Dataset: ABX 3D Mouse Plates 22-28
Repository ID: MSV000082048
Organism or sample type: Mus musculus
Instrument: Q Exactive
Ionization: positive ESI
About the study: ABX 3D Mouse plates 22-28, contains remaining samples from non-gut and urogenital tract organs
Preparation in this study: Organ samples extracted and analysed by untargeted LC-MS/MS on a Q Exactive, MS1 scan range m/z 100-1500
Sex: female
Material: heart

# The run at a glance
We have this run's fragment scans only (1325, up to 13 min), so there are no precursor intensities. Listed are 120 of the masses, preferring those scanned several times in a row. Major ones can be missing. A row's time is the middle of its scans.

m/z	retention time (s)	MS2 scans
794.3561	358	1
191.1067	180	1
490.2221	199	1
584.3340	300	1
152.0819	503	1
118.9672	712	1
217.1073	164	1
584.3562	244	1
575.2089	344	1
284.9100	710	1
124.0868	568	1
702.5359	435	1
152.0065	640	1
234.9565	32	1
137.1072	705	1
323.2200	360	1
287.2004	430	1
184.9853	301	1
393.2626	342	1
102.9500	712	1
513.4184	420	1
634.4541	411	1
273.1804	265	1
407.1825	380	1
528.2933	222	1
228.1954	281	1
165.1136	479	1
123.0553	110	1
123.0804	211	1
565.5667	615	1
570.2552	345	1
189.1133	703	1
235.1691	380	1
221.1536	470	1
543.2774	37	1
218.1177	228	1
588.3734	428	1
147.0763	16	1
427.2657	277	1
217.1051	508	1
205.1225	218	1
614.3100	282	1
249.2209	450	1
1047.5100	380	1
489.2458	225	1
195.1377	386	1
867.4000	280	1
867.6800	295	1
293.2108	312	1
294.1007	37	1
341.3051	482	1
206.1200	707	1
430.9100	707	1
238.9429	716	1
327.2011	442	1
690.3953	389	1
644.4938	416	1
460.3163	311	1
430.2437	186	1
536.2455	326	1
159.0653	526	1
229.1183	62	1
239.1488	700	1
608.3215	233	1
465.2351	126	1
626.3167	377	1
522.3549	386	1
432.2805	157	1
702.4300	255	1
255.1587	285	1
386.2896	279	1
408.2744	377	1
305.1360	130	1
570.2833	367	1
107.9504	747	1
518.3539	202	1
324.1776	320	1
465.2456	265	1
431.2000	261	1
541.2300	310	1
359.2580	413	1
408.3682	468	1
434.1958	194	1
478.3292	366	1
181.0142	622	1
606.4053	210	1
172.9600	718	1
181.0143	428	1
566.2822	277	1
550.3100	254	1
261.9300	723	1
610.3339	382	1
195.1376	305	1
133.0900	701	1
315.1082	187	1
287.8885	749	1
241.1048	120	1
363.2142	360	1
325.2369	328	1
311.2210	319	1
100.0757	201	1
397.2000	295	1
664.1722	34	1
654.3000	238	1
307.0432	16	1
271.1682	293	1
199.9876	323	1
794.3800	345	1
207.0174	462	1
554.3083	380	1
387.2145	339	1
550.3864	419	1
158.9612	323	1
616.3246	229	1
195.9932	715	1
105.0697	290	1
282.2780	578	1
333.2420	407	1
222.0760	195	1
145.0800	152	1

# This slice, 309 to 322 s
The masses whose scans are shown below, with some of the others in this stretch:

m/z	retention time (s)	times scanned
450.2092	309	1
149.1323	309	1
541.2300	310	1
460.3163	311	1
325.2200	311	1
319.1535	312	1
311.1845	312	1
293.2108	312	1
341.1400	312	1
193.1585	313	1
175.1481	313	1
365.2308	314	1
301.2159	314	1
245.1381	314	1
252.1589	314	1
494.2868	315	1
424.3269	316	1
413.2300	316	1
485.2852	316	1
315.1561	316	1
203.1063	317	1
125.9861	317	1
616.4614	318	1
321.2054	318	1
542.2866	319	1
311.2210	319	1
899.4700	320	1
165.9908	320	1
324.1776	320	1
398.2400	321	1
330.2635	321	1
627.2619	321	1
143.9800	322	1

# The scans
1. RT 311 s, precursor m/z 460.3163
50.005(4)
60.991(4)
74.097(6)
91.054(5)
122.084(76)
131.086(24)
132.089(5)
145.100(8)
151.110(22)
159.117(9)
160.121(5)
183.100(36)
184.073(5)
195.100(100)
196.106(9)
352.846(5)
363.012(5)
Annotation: Small ions: 159.117 C12H15+, 131.086 C10H11+, 74.097 C4H12N+. Tentative formulas, best first: C26H42N3O4+ 0.50.

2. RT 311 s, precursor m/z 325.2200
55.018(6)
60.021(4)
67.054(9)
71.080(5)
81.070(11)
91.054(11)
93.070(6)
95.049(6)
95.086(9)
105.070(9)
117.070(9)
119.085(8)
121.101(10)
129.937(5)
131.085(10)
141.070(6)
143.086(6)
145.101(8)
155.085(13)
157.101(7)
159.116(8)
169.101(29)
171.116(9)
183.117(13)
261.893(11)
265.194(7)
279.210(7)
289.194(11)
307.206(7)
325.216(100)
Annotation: Small ions: 121.101 C9H13+, 119.085 C9H11+, 117.070 C9H9+, 105.070 C8H9+, 95.086 C7H11+, 93.070 C7H9+, 91.054 C7H7+, 81.070 C6H9+, 67.054 C5H7+, 55.018 C3H3O+.

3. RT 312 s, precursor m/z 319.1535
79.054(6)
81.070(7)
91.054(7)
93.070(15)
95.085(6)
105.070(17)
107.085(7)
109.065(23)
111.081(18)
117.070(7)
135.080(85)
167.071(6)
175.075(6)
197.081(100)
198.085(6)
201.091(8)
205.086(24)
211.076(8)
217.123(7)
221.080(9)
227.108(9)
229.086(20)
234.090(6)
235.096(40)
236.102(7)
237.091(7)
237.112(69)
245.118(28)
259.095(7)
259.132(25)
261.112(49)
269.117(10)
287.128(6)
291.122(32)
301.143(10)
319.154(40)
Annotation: C18H23O5+; most likely C18H22O5 as [M+H]+. No structure assigned.
Fragment ions:
  79.054 = C6H7+
  81.070 = C6H9+
  91.054 = C7H7+
  93.070 = C7H9+
  95.085 = C7H11+
  105.070 = C8H9+
  107.085 = C8H11+
  109.065 = C7H9O+
  111.081 = C7H11O+
  117.070 = C9H9+
  135.080 = C9H11O+
  167.071 = C9H11O3+
  175.075 = C11H11O2+
  197.081 = C10H13O4+
  201.091 = C13H13O2+
  205.086 = C12H13O3+
  217.123 = C14H17O2+
  221.080 = C12H13O4+ loss of C6H10O
  227.108 = C15H15O2+ loss of C3H8O3
  229.086 = C14H13O3+ loss of C4H10O2
  235.096 = C13H15O4+ loss of C5H8O
  237.091 = C16H13O2+
  237.112 = C13H17O4+ loss of C5H6O
  245.118 = C15H17O3+ loss of C3H6O2
  259.132 = C16H19O3+ loss of C2H4O2
  261.112 = C15H17O4+ loss of C3H6O
  269.117 = C17H17O3+
  287.128 = C17H19O4+ loss of CH4O
  291.122 = C16H19O5+ loss of C2H4
  301.143 = C18H21O4+ loss of H2O
  319.154 = precursor

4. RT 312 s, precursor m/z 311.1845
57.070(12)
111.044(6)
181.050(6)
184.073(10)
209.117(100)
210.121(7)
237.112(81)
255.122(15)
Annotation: The ion is C17H27O5+.
Fragment ions:
  57.070 = C4H9+
  111.044 = C6H7O2+
  181.050 = C9H9O4+
  209.117 = C12H17O3+
  237.112 = C13H17O4+ loss of C4H10O
  255.122 = C13H19O5+ loss of C4H8

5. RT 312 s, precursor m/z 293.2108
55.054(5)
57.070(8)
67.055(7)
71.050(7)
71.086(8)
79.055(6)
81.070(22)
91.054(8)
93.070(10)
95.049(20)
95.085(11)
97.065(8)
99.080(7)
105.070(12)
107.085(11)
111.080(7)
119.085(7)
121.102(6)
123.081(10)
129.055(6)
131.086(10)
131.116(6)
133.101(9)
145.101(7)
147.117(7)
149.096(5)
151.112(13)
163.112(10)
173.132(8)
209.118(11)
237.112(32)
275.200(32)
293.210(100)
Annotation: The ion is C18H29O3+.
Fragment ions:
  55.054 = C4H7+
  57.070 = C4H9+
  67.055 = C5H7+
  71.050 = C4H7O+
  71.086 = C5H11+
  79.055 = C6H7+
  81.070 = C6H9+
  91.054 = C7H7+
  93.070 = C7H9+
  95.049 = C6H7O+
  95.085 = C7H11+
  97.065 = C6H9O+
  99.080 = C6H11O+
  105.070 = C8H9+
  107.085 = C8H11+
  111.080 = C7H11O+
  119.085 = C9H11+
  121.102 = C9H13+
  123.081 = C8H11O+
  129.055 = C6H9O3+
  131.086 = C10H11+
  133.101 = C10H13+
  145.101 = C11H13+
  147.117 = C11H15+
  149.096 = C10H13O+
  151.112 = C10H15O+
  163.112 = C11H15O+
  173.132 = C13H17+
  209.118 = C12H17O3+ loss of C6H12
  275.200 = C18H27O2+ loss of H2O
  293.210 = precursor

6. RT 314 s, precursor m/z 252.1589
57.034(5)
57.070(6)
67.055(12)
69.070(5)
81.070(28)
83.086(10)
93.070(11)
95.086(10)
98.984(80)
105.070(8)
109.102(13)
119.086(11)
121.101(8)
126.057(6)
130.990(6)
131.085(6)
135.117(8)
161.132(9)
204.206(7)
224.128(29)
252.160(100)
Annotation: Ion formula probably C14H22NO3+.
Fragment ions:
  57.034 = C3H5O+
  57.070 = C4H9+
  67.055 = C5H7+
  69.070 = C5H9+
  81.070 = C6H9+
  83.086 = C6H11+
  93.070 = C7H9+
  95.086 = C7H11+
  105.070 = C8H9+
  109.102 = C8H13+
  119.086 = C9H11+
  121.101 = C9H13+
  131.085 = C10H11+
  135.117 = C10H15+
  161.132 = C12H17+ loss of C2H5NO3
  224.128 = C12H18NO3+ loss of C2H4
  252.160 = precursor

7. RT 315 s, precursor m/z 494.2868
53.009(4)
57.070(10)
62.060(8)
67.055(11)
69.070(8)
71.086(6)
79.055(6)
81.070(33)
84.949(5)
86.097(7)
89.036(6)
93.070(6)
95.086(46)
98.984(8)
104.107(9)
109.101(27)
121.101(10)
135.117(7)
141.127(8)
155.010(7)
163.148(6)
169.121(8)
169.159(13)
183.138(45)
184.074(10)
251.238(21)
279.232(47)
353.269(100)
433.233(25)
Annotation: The ion is C23H45NO8P+. Class: Glycerophospholipids.
Fragment ions:
  57.070 = C4H9+
  62.060 = C2H8NO+
  67.055 = C5H7+
  69.070 = C5H9+
  71.086 = C5H11+
  79.055 = C6H7+
  81.070 = C6H9+
  86.097 = C5H12N+
  93.070 = C7H9+
  95.086 = C7H11+
  98.984 = H4O4P+
  104.107 = C5H14NO+
  109.101 = C8H13+
  121.101 = C9H13+
  135.117 = C10H15+
  141.127 = C9H17O+
  155.010 = C3H8O5P+
  163.148 = C12H19+
  169.121 = C10H17O2+
  169.159 = C11H21O+
  183.138 = C11H19O2+
  184.074 = C5H15NO4P+
  251.238 = C17H31O+
  279.232 = C18H31O2+
  353.269 = C21H37O4+

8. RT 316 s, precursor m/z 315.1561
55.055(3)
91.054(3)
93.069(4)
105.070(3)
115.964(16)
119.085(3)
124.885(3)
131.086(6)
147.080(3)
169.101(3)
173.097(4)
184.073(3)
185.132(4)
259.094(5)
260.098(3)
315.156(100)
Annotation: Ion formula probably C17H24NaO4+.
Fragment ions:
  55.055 = C4H7+
  91.054 = C7H7+
  93.069 = C7H9+
  105.070 = C8H9+
  119.085 = C9H11+
  131.086 = C10H11+
  147.080 = C10H11O+
  169.101 = C13H13+
  173.097 = C12H13O+
  185.132 = C14H17+
  259.094 = C13H16NaO4+ loss of C4H8
  315.156 = precursor

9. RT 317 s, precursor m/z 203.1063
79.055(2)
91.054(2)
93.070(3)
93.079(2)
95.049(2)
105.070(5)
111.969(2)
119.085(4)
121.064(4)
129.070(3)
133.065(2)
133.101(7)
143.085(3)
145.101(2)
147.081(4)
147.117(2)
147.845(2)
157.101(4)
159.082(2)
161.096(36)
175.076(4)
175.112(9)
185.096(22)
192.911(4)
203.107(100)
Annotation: The ion is C13H15O2+.
Fragment ions:
  79.055 = C6H7+
  91.054 = C7H7+
  93.070 = C7H9+
  95.049 = C6H7O+
  105.070 = C8H9+ loss of C5H6O2
  119.085 = C9H11+ loss of C4H4O2
  121.064 = C8H9O+ loss of C5H6O
  129.070 = C10H9+ loss of C3H6O2
  133.065 = C9H9O+ loss of C4H6O
  133.101 = C10H13+ loss of C3H2O2
  143.085 = C11H11+ loss of C2H4O2
  145.101 = C11H13+ loss of C2H2O2
  147.081 = C10H11O+ loss of C3H4O
  147.117 = C11H15+ loss of C2O2
  157.101 = C12H13+ loss of CH2O2
  161.096 = C11H13O+ loss of C2H2O
  175.076 = C11H11O2+ loss of C2H4
  175.112 = C12H15O+ loss of CO
  185.096 = C13H13O+ loss of H2O
  203.107 = precursor

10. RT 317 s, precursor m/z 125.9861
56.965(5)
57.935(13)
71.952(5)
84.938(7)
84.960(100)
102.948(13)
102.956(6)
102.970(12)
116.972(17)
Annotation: Likely inorganic or metal-containing ion.

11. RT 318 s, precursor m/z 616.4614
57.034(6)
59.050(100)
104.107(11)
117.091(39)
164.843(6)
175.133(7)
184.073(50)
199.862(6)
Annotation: Small ions: 117.091 C6H13O2+, 104.107 C5H14NO+, 59.050 C3H7O+, 57.034 C3H5O+. Tentative formulas, best first: C34H66NO6S+ 0.12.

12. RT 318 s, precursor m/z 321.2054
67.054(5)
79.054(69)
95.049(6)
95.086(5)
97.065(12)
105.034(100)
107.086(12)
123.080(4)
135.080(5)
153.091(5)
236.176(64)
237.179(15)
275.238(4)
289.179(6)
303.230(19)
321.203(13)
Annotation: C19H29O4+; most likely C19H28O4 as [M+H]+. No structure assigned.
Ranked candidates for C19H28O4 [M+H]+:
  [(Z)-7,8-dihydroxy-3-methylundec-4-en-6-yl] benzoate, CCCC(O)C(O)C(C=CC(C)CC)OC(=O)c1ccccc1: 0.10
  none of these: 0.90
Fragment ions:
  67.054 = C5H7+
  79.054 = C6H7+
  95.049 = C6H7O+
  95.086 = C7H11+
  97.065 = C6H9O+
  105.034 = C7H5O+
  107.086 = C8H11+
  123.080 = C8H11O+
  135.080 = C9H11O+
  153.091 = C9H13O2+
  289.179 = C18H25O3+ loss of CH4O
  321.203 = precursor

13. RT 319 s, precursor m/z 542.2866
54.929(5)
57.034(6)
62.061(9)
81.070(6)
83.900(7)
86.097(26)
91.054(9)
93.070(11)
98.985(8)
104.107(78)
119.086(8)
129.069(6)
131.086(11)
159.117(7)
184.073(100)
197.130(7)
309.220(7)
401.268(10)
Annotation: Small ions: 159.117 C12H15+, 131.086 C10H11+, 104.107 C5H14NO+, 93.070 C7H9+, 91.054 C7H7+, 86.097 C5H12N+, 81.070 C6H9+, 62.061 C2H8NO+, 57.034 C3H5O+. Tentative formulas, best first: C27H45NO8P+ 0.49.

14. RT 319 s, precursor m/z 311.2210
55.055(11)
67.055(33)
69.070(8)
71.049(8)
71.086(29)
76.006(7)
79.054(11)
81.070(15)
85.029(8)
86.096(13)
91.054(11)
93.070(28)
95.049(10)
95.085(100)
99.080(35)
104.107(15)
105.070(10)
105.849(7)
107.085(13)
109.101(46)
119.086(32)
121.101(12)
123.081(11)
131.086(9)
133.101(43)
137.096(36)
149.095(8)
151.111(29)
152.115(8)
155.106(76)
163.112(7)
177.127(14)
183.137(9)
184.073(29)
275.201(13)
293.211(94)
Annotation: Neutral losses: H2O to 293.211, 2 H2O to 275.201. Small ions: 163.112 C11H15O+, 155.106 C9H15O2+, 151.111 C10H15O+, 137.096 C9H13O+, 133.101 C10H13+, 123.081 C8H11O+, 121.101 C9H13+, 119.086 C9H11+, 109.101 C8H13+, 107.085 C8H11+, 105.070 C8H9+, 104.107 C5H14NO+, 99.080 C6H11O+, 95.085 C7H11+, 95.049 C6H7O+, 93.070 C7H9+, 91.054 C7H7+, 86.096 C5H12N+, 85.029 C4H5O2+, 81.070 C6H9+, 79.054 C6H7+, 71.086 C5H11+, 71.049 C4H7O+, 69.070 C5H9+, 67.055 C5H7+, 55.055 C4H7+.

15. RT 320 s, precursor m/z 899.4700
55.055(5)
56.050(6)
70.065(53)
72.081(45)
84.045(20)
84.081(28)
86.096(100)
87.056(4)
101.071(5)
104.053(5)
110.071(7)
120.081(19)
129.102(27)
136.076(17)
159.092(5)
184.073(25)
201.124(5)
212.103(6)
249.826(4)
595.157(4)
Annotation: Small ions: 136.076 C8H10NO+, 129.102 C6H13N2O+, 120.081 C8H10N+, 110.071 C5H8N3+, 101.071 C4H9N2O+, 86.096 C5H12N+, 84.081 C5H10N+, 84.045 C4H6NO+, 72.081 C4H10N+, 70.065 C4H8N+, 56.050 C3H6N+.

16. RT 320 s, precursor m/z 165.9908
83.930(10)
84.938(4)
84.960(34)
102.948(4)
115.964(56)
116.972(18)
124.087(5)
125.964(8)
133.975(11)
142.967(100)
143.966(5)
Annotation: Likely inorganic or metal-containing ion.

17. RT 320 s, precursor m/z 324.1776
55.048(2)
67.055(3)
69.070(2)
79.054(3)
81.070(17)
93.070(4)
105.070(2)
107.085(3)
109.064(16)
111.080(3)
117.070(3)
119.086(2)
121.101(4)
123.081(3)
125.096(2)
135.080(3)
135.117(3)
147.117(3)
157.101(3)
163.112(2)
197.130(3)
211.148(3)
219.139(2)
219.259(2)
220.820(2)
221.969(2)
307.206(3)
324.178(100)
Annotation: C15H27NNaO5+; most likely C15H27NO5 as [M+Na]+. No structure assigned. Another ion of the same compound would help confirm this.
Fragment ions:
  67.055 = C5H7+
  69.070 = C5H9+
  79.054 = C6H7+
  81.070 = C6H9+
  93.070 = C7H9+
  105.070 = C8H9+
  107.085 = C8H11+
  109.064 = C7H9O+
  111.080 = C7H11O+
  117.070 = C9H9+
  119.086 = C9H11+
  121.101 = C9H13+
  123.081 = C8H11O+
  125.096 = C8H13O+
  135.080 = C9H11O+
  135.117 = C10H15+
  147.117 = C11H15+
  157.101 = C12H13+
  163.112 = C11H15O+
  219.139 = C14H19O2+
  324.178 = precursor

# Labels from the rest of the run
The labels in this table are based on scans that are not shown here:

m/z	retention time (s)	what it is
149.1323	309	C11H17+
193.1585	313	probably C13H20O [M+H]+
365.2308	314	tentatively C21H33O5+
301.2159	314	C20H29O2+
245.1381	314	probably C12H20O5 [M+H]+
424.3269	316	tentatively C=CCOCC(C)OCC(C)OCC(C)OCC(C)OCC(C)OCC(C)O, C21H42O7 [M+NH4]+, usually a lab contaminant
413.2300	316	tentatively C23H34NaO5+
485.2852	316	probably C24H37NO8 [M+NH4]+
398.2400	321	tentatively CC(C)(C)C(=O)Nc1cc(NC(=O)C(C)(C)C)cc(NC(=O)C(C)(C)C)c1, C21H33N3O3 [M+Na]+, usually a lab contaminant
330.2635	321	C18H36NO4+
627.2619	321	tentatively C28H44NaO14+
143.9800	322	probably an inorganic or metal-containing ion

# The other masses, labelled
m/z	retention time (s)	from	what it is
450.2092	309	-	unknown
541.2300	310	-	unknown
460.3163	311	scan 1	unknown
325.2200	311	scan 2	unknown
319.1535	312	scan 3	probably C18H22O5 [M+H]+
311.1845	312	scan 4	C17H27O5+
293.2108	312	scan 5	C18H29O3+
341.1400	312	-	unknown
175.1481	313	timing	probably [M+H-H2O]+ of the molecule that gives 193.1585 (C13H20O)
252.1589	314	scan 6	tentatively C14H22NO3+
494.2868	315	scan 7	C23H45NO8P+
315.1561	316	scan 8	tentatively C17H24NaO4+
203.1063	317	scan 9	C13H15O2+
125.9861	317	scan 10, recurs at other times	probably an inorganic or metal-containing ion (perhaps background, or a peak's tail)
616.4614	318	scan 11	unknown
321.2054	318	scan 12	probably C19H28O4 [M+H]+
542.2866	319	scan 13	unknown
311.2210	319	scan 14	unknown
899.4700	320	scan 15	unknown
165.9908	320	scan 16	probably an inorganic or metal-containing ion
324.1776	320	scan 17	probably C15H27NO5 [M+Na]+

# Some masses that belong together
- At 313 s, 2 masses probably come from one molecule, C13H20O: 193.1585 [M+H]+ and 175.1481 [M+H-H2O]+.